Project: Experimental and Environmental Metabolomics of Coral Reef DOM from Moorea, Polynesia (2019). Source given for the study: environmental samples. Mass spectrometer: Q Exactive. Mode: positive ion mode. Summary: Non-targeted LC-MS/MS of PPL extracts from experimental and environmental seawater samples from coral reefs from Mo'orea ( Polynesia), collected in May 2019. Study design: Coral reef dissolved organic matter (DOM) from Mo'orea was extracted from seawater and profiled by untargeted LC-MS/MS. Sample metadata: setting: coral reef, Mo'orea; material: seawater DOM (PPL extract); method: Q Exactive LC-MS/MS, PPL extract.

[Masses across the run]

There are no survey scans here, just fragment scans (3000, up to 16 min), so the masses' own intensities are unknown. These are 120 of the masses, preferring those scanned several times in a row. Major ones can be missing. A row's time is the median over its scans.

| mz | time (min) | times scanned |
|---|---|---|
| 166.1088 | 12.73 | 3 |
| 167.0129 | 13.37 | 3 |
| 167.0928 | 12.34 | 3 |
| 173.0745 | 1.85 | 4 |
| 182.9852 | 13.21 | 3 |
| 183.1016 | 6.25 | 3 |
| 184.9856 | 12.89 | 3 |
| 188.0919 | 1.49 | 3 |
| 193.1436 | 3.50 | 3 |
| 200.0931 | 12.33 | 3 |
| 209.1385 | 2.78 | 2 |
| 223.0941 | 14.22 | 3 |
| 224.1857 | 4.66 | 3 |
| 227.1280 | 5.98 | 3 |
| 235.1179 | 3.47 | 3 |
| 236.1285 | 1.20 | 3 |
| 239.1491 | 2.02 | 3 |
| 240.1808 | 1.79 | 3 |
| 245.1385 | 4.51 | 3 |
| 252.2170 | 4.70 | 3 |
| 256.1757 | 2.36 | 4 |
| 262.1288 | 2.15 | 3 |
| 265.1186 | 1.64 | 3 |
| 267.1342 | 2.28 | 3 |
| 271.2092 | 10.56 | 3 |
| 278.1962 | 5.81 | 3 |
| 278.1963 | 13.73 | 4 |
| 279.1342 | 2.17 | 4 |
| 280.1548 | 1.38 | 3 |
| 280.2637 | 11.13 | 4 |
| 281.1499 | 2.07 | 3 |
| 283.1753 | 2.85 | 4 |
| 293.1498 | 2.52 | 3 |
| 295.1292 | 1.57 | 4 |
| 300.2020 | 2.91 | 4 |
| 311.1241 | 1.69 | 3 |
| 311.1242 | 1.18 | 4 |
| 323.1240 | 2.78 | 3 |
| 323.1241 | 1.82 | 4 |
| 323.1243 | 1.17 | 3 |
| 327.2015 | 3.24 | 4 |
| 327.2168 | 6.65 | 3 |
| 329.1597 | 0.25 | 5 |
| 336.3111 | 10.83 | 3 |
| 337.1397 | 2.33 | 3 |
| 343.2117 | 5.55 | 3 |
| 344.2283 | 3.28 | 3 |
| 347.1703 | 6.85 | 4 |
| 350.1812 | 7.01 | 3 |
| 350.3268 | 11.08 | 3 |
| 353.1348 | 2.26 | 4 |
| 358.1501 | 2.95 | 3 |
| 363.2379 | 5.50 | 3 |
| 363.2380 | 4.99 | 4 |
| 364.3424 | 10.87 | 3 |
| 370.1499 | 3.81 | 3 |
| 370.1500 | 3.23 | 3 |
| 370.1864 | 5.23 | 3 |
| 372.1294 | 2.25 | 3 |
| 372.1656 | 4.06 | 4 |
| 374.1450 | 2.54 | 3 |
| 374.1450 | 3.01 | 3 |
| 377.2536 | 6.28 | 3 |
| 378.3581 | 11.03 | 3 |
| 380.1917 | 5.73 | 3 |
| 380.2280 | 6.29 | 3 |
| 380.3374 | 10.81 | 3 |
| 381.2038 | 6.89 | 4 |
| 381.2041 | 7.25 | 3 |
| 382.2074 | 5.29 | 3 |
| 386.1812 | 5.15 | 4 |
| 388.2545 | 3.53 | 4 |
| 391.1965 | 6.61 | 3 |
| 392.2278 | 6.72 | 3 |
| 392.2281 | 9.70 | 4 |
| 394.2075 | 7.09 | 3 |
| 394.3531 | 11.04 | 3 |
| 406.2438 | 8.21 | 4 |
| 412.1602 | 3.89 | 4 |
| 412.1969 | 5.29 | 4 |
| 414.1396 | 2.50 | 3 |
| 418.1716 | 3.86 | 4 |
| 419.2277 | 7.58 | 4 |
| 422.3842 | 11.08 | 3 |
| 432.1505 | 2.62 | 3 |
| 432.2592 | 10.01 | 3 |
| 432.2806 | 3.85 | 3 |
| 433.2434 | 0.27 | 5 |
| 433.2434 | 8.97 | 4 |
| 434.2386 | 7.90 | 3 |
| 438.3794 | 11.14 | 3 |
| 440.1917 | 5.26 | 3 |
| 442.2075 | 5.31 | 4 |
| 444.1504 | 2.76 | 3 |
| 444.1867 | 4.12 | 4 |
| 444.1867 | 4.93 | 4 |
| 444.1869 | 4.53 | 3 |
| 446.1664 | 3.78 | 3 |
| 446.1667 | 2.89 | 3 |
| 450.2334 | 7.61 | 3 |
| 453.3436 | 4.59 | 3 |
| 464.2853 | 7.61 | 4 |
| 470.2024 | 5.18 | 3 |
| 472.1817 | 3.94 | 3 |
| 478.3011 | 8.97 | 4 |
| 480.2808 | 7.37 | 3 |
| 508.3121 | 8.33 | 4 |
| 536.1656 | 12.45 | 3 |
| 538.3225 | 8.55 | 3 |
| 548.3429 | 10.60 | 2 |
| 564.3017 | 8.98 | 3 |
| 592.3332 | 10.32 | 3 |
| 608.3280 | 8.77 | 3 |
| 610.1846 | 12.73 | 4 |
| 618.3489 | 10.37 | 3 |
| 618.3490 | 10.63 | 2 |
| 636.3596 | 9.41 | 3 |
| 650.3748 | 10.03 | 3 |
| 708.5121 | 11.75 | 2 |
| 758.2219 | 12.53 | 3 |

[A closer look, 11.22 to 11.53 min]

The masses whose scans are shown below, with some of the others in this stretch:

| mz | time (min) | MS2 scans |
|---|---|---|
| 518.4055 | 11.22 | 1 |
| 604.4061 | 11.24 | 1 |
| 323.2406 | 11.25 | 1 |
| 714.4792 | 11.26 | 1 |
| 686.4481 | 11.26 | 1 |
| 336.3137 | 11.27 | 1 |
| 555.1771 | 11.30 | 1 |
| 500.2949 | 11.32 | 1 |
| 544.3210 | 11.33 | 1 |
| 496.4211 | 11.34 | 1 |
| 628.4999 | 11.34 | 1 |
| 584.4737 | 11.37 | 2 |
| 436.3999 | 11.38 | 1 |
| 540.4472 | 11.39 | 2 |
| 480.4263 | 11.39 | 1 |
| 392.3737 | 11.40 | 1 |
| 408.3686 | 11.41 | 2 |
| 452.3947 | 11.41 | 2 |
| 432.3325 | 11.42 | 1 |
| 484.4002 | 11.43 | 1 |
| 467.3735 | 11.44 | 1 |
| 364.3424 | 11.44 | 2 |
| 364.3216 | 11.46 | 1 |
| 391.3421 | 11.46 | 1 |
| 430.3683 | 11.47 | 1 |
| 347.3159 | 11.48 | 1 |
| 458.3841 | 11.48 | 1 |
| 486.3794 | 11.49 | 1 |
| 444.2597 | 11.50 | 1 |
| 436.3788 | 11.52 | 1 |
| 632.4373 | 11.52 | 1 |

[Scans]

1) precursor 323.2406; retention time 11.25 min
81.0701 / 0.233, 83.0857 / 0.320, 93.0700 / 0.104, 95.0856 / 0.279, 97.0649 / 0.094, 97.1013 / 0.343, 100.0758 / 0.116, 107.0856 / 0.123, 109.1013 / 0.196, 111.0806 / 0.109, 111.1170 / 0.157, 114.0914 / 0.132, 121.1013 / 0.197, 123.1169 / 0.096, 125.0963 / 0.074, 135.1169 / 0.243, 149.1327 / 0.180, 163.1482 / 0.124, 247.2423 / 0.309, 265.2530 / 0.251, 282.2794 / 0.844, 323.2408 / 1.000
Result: Low-mass fragments fit 163.1482 C12H19+, 149.1327 C11H17+, 135.1169 C10H15+, 125.0963 C8H13O+, 123.1169 C9H15+, 121.1013 C9H13+, 114.0914 C6H12NO+, 111.1170 C8H15+, 111.0806 C7H11O+, 109.1013 C8H13+, 107.0856 C8H11+, 100.0758 C5H10NO+, 97.1013 C7H13+, 97.0649 C6H9O+, 95.0856 C7H11+, 93.0700 C7H9+, 83.0857 C6H11+, 81.0701 C6H9+.

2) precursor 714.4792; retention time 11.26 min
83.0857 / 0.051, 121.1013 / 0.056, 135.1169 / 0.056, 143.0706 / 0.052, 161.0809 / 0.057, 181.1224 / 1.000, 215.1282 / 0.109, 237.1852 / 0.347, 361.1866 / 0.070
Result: Ranked ion formulas (unconfirmed): C38H68NO11+, score 0.79. Assuming C38H68NO11+: fragment formulas: 361.1866 C17H29O8+, 237.1852 C15H25O2+, 215.1282 C11H19O4+, 181.1224 C11H17O2+, 161.0809 C7H13O4+, 143.0706 C7H11O3+, 135.1169 C10H15+, 121.1013 C9H13+, 83.0857 C6H11+.

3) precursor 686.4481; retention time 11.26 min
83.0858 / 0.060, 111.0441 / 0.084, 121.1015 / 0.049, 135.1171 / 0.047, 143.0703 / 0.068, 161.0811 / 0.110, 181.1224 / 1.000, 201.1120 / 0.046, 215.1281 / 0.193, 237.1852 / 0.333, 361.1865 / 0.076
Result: Ion C36H64NO11+, likely [M+NH4]+ of C36H60O11; structure open. Confidence 0.93.
Assigned peaks: 83.0858 C6H11+; 111.0441 C6H7O2+; 121.1015 C9H13+; 135.1171 C10H15+; 143.0703 C7H11O3+; 161.0811 C7H13O4+; 181.1224 C11H17O2+; 201.1120 C10H17O4+; 215.1281 C11H19O4+; 237.1852 C15H25O2+; 361.1865 C17H29O8+

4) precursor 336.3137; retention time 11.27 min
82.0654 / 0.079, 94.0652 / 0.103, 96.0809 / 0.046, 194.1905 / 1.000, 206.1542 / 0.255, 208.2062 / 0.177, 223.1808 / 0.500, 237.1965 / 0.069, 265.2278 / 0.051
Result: Low-mass fragments fit 94.0652 C6H8N+, 82.0654 C5H8N+.

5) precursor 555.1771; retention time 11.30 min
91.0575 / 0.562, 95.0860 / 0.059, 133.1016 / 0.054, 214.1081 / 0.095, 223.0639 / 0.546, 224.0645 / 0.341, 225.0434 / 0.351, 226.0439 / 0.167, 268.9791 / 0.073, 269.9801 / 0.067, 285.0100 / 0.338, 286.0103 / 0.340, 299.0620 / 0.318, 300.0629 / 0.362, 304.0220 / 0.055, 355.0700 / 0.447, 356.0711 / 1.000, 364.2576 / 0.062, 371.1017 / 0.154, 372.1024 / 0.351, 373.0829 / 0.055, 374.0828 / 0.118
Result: Low-mass fragments fit 133.1016 C10H13+, 95.0860 C7H11+.

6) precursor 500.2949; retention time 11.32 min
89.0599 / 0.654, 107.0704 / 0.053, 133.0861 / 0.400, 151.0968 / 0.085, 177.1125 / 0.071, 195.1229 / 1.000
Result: Low-mass fragments fit 151.0968 C6H15O4+, 133.0861 C6H13O3+, 107.0704 C4H11O3+, 89.0599 C4H9O2+. Commonly read as 133.0861 (polyethylene glycol unit), 89.0599 (polyethylene glycol unit), though other structures fit.

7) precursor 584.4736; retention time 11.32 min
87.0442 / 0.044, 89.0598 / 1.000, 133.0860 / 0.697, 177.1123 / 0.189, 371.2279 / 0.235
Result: Tentatively CCCCCCCCCCCCCCOCCOCCOCCOCCOCCOCCOCCOCCO or a related isomer (C30H62O9, [M+NH4]+). Confidence 0.60.
Assigned peaks: 87.0442 C4H7O2+; 89.0598 C4H9O2+; 133.0860 C6H13O3+; 177.1123 C8H17O4+; 371.2279 C16H35O9+

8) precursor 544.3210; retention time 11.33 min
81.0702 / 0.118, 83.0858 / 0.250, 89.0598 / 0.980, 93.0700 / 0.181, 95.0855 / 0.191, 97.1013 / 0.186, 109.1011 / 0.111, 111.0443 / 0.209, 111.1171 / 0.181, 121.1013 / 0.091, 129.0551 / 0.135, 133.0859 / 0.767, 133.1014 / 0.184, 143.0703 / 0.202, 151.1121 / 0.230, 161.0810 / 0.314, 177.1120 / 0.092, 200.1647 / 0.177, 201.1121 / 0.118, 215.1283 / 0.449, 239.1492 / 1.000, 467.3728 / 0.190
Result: Low-mass fragments fit 161.0810 C7H13O4+, 151.1121 C10H15O+, 143.0703 C7H11O3+, 133.1014 C10H13+, 133.0859 C6H13O3+, 121.1013 C9H13+, 111.1171 C8H15+, 111.0443 C6H7O2+, 109.1011 C8H13+, 97.1013 C7H13+, 95.0855 C7H11+, 93.0700 C7H9+, 89.0598 C4H9O2+, 83.0858 C6H11+, 81.0702 C6H9+. Commonly read as 133.0859 (polyethylene glycol unit), 89.0598 (polyethylene glycol unit), though other structures fit.

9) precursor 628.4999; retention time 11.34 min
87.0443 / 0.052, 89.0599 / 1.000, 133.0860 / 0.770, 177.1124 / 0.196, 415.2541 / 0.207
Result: Tentatively CCCCCCCCCCCCCCOCCOCCOCCOCCOCCOCCOCCOCCOCCO or a related isomer (C32H66O10, [M+NH4]+). Confidence 0.66. Likely class: Organooxygen compounds.
Assigned peaks: 87.0443 C4H7O2+; 89.0599 C4H9O2+; 133.0860 C6H13O3+; 177.1124 C8H17O4+; 415.2541 C18H39O10+

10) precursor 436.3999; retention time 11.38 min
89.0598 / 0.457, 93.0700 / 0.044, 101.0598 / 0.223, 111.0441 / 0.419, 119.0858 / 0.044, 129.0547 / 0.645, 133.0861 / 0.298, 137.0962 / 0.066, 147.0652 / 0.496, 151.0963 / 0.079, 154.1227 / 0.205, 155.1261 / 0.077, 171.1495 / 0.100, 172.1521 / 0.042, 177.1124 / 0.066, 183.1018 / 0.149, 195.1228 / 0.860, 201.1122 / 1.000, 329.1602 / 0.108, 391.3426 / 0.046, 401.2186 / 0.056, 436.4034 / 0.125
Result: Best ion formula, uncertain: C24H54NO5+. Confidence 0.86.
Assigned peaks: 93.0700 C7H9+; 101.0598 C5H9O2+; 111.0441 C6H7O2+; 119.0858 C9H11+; 137.0962 C9H13O+; 151.0963 C6H15O4+; 154.1227 C9H16NO+; 195.1228 C8H19O5+; 391.3426 C22H47O5+ (C2H7N lost); 436.4034 precursor

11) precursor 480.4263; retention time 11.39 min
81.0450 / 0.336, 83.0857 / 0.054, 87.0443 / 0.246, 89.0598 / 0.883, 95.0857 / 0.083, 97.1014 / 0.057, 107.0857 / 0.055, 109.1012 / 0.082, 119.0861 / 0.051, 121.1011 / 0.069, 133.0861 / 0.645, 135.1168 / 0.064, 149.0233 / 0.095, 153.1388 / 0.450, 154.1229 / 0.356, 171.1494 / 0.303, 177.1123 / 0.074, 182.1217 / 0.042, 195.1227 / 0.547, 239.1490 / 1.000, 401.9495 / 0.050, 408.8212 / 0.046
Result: Best ion formula, uncertain: C26H58NO6+. Confidence 0.68.
Assigned peaks: 83.0857 C6H11+; 87.0443 C4H7O2+; 95.0857 C7H11+; 97.1014 C7H13+; 107.0857 C8H11+; 109.1012 C8H13+; 119.0861 C9H11+; 121.1011 C9H13+; 135.1168 C10H15+; 154.1229 C9H16NO+; 195.1227 C8H19O5+; 239.1490 C10H23O6+

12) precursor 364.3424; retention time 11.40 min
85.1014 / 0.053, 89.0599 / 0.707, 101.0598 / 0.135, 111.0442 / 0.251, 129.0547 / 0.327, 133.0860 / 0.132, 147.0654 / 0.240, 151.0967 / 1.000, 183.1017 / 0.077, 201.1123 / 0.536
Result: Ion C20H46NO4+, likely [M+NH4]+ of C20H42O4; structure open. Confidence 0.81.
Chance of each structure for C20H42O4 [M+NH4]+: 2-[2-(2-tetradecoxyethoxy)ethoxy]ethanol, CCCCCCCCCCCCCCOCCOCCOCCO 46%; 2-[2-(2-tetradecan-2-yloxyethoxy)ethoxy]ethanol, CCCCCCCCCCCCC(C)OCCOCCOCCO 11%; none of these 43%
Assigned peaks: 85.1014 C6H13+; 101.0598 C5H9O2+; 151.0967 C6H15O4+

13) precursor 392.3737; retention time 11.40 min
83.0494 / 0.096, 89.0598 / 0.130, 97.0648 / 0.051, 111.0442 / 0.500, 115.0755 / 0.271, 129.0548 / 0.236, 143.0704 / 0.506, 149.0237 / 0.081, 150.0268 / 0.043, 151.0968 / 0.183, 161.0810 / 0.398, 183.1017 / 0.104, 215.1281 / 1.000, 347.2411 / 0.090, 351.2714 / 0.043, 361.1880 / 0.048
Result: Best ion formula, uncertain: C22H50NO4+.

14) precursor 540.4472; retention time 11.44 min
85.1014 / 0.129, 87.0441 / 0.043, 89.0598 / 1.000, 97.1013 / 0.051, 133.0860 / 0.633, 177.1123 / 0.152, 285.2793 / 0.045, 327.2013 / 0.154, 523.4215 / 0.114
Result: Tentatively CCCCCCCCCCCCCCOCCOCCOCCOCCOCCOCCOCCO or a related isomer (C28H58O8, [M+NH4]+). Confidence 0.59.
Assigned peaks: 85.1014 C6H13+; 87.0441 C4H7O2+; 97.1013 C7H13+; 285.2793 C18H37O2+; 327.2013 C14H31O8+; 523.4215 C28H59O8+ (NH3 lost)

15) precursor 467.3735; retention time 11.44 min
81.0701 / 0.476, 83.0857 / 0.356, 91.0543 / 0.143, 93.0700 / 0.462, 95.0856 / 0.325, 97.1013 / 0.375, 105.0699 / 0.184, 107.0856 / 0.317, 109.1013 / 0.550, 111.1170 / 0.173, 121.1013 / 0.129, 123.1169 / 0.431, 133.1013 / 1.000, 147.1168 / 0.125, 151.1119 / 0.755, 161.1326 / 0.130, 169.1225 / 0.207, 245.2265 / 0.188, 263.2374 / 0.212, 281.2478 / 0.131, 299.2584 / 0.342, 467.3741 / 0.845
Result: The ion is C28H51O5+. Confidence 0.91.
Assigned peaks: 81.0701 C6H9+; 83.0857 C6H11+; 91.0543 C7H7+; 93.0700 C7H9+; 95.0856 C7H11+; 97.1013 C7H13+; 105.0699 C8H9+; 107.0856 C8H11+; 109.1013 C8H13+; 111.1170 C8H15+; 121.1013 C9H13+; 123.1169 C9H15+; 133.1013 C10H13+; 147.1168 C11H15+; 151.1119 C10H15O+; 161.1326 C12H17+; 169.1225 C10H17O2+; 245.2265 C18H29+; 263.2374 C18H31O+; 281.2478 C18H33O2+; 299.2584 C18H35O3+; 467.3741 precursor

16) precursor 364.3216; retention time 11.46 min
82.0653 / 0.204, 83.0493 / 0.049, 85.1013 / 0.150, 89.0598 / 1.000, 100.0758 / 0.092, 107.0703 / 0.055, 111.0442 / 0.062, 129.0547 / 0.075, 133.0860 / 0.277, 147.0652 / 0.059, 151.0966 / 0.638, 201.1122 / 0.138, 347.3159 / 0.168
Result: The ion is C23H42NO2+. This scan alone may not settle the call. Confidence 0.97.
Assigned peaks: 82.0653 C5H8N+; 83.0493 C5H7O+; 85.1013 C6H13+; 100.0758 C5H10NO+; 111.0442 C6H7O2+

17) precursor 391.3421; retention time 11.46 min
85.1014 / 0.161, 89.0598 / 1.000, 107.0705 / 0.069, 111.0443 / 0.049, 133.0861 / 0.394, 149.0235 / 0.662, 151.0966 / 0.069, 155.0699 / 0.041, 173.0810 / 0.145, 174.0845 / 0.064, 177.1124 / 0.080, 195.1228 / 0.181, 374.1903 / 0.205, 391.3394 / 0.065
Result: Tentatively 2-[2-[2-(2-tetradecoxyethoxy)ethoxy]ethoxy]ethanol, CCCCCCCCCCCCCCOCCOCCOCCOCCO or a related isomer (C22H46O5, [M+H]+). Confidence 0.69.
Assigned peaks: 85.1014 C6H13+; 107.0705 C4H11O3+; 111.0443 C6H7O2+; 151.0966 C6H15O4+; 195.1228 C8H19O5+; 391.3394 precursor

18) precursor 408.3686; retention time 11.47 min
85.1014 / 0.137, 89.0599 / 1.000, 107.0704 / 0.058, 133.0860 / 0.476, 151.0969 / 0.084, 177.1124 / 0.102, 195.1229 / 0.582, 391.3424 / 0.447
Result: Elutes with scan 17, and together they fit one molecule, C22H46O5, as [M+H]+ there and [M+NH4]+ here. Tentatively 2-[2-[2-(2-tetradecoxyethoxy)ethoxy]ethoxy]ethanol, CCCCCCCCCCCCCCOCCOCCOCCOCCO or a related isomer (C22H46O5, [M+NH4]+). Confidence 0.69.
Assigned peaks: 85.1014 C6H13+; 107.0704 C4H11O3+; 151.0969 C6H15O4+; 195.1229 C8H19O5+; 391.3424 C22H47O5+ (NH3 lost)

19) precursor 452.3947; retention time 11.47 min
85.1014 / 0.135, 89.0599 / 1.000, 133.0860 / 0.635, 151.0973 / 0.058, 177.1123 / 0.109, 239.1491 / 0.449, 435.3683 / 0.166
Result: [M+NH4]+ of C24H50O6; probably CCCCCCCCCCCCCCOCCOCCOCCOCCOCCO or a near isomer. Confidence 0.73. Likely class: Organooxygen compounds.
Assigned peaks: 85.1014 C6H13+; 151.0973 C6H15O4+; 239.1491 C10H23O6+; 435.3683 C24H51O6+ (NH3 lost)

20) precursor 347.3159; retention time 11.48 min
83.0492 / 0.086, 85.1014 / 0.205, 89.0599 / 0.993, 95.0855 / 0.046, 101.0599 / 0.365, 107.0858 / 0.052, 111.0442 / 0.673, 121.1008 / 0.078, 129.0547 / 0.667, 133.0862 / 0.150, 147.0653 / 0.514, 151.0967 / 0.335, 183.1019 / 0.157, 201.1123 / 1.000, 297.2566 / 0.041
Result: Appears at about the same time as scan 12, and together they fit one molecule, C20H42O4, as [M+NH4]+ there and [M+H]+ here. So this ion is probably C20H43O4+.

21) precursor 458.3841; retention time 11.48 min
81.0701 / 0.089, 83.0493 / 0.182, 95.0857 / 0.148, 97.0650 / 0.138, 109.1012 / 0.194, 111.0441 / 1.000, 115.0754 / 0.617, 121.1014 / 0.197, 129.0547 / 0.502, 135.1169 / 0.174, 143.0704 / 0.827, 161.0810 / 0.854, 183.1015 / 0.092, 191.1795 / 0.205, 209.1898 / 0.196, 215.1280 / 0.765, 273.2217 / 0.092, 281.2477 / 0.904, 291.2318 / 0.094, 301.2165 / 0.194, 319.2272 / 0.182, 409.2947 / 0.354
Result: Best ion formula, uncertain: C26H52NO5+. Confidence 0.54.
Assigned peaks: 81.0701 C6H9+; 83.0493 C5H7O+; 95.0857 C7H11+; 97.0650 C6H9O+; 109.1012 C8H13+; 111.0441 C6H7O2+; 115.0754 C6H11O2+; 121.1014 C9H13+; 135.1169 C10H15+; 143.0704 C7H11O3+; 161.0810 C7H13O4+; 183.1015 C10H15O3+; 191.1795 C14H23+; 209.1898 C14H25O+; 215.1280 C11H19O4+; 281.2477 C18H33O2+

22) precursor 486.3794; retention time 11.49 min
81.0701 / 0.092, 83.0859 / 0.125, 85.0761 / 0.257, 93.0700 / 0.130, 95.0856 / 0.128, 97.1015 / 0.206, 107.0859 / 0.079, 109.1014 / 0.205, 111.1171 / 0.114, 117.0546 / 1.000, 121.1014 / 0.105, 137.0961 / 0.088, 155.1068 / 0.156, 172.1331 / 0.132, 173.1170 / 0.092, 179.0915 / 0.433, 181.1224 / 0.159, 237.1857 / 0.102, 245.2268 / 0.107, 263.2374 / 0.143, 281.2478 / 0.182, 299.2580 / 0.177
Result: Ion C27H52NO6+, likely [M+NH4]+ of C27H48O6; structure open. This scan alone may not settle the call. Confidence 0.87.
Assigned peaks: 81.0701 C6H9+; 83.0859 C6H11+; 93.0700 C7H9+; 95.0856 C7H11+; 97.1015 C7H13+; 107.0859 C8H11+; 109.1014 C8H13+; 111.1171 C8H15+; 117.0546 C5H9O3+; 121.1014 C9H13+; 137.0961 C9H13O+; 155.1068 C9H15O2+; 172.1331 C9H18NO2+; 173.1170 C9H17O3+; 179.0915 C7H15O5+; 181.1224 C11H17O2+; 237.1857 C15H25O2+; 245.2268 C18H29+; 263.2374 C18H31O+; 281.2478 C18H33O2+; 299.2580 C18H35O3+

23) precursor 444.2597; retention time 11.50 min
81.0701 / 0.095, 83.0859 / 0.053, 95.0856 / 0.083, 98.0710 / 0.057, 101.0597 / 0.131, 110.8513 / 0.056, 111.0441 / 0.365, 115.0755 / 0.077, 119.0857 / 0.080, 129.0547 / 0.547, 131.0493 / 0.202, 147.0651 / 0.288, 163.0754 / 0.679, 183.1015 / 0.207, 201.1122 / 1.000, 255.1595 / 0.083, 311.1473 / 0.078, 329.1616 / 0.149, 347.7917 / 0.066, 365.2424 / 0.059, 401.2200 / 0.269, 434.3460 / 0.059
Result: Best ion formula, uncertain: C22H38NO8+. Confidence 0.69.
Assigned peaks: 81.0701 C6H9+; 83.0859 C6H11+; 95.0856 C7H11+; 101.0597 C5H9O2+; 111.0441 C6H7O2+; 115.0755 C6H11O2+; 119.0857 C9H11+; 131.0493 C9H7O+; 163.0754 C10H11O2+; 183.1015 C10H15O3+; 201.1122 C10H17O4+; 255.1595 C14H23O4+; 329.1616 C19H23NO4+•

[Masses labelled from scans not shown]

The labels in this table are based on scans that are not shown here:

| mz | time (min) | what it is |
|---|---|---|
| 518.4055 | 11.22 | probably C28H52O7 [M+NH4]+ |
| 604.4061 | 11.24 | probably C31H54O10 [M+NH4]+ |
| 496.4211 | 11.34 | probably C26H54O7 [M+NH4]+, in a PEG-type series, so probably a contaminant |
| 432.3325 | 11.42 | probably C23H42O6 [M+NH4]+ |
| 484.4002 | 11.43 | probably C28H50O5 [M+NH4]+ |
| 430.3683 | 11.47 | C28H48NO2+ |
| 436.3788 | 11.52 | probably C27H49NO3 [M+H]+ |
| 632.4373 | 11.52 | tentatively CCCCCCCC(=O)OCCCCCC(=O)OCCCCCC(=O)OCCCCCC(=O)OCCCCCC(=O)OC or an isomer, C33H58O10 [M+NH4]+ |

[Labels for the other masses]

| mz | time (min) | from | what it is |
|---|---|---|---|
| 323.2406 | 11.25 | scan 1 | unknown |
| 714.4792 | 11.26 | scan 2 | unknown |
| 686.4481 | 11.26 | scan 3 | probably C36H60O11 [M+NH4]+ |
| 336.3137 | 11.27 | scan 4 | unknown |
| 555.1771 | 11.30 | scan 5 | unknown |
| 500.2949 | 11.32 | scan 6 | unknown |
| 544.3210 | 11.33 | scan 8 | unknown |
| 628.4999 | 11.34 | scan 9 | tentatively CCCCCCCCCCCCCCOCCOCCOCCOCCOCCOCCOCCOCCOCCO or an isomer, C32H66O10 [M+NH4]+, usually a lab contaminant |
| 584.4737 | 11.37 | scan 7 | tentatively CCCCCCCCCCCCCCOCCOCCOCCOCCOCCOCCOCCOCCO or an isomer, C30H62O9 [M+NH4]+, usually a lab contaminant |
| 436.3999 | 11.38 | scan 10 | tentatively C24H54NO5+ |
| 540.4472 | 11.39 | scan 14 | tentatively CCCCCCCCCCCCCCOCCOCCOCCOCCOCCOCCOCCO or an isomer, C28H58O8 [M+NH4]+, usually a lab contaminant |
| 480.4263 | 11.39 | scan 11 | tentatively C26H58NO6+ |
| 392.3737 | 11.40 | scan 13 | tentatively C22H50NO4+ |
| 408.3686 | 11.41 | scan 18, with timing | probably [M+NH4]+ of the molecule that gives 391.3421 (C22H46O5), usually a lab contaminant |
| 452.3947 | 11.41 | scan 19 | likely CCCCCCCCCCCCCCOCCOCCOCCOCCOCCO or an isomer, C24H50O6 [M+NH4]+, usually a lab contaminant |
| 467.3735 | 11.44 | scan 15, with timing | probably [M+H]+ of the molecule that gives 484.4002 (C28H50O5) |
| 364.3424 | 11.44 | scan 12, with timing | probably [M+NH4]+ of the molecule that gives 347.3159 (C20H42O4) |
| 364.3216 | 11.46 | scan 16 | probably C23H42NO2+ |
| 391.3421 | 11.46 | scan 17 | tentatively 2-[2-[2-(2-tetradecoxyethoxy)ethoxy]ethoxy]ethanol or an isomer, C22H46O5 [M+H]+, usually a lab contaminant |
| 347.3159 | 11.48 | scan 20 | probably C20H42O4 [M+H]+ |
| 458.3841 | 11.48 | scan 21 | tentatively C26H52NO5+ |
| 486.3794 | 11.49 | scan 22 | probably C27H48O6 [M+NH4]+ |
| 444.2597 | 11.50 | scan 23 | tentatively C22H38NO8+ |

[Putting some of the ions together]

- At 11.43 min, 2 masses probably come from one molecule, C28H50O5: 484.4002 [M+NH4]+ and 467.3735 [M+H]+.
- At 11.46 min, 2 masses probably come from one molecule, tentatively 2-[2-[2-(2-tetradecoxyethoxy)ethoxy]ethoxy]ethanol or an isomer (C22H46O5), usually a lab contaminant: 391.3421 [M+H]+ and 408.3686 [M+NH4]+.
- At 11.48 min, 2 masses probably come from one molecule, C20H42O4: 347.3159 [M+H]+ and 364.3424 [M+NH4]+.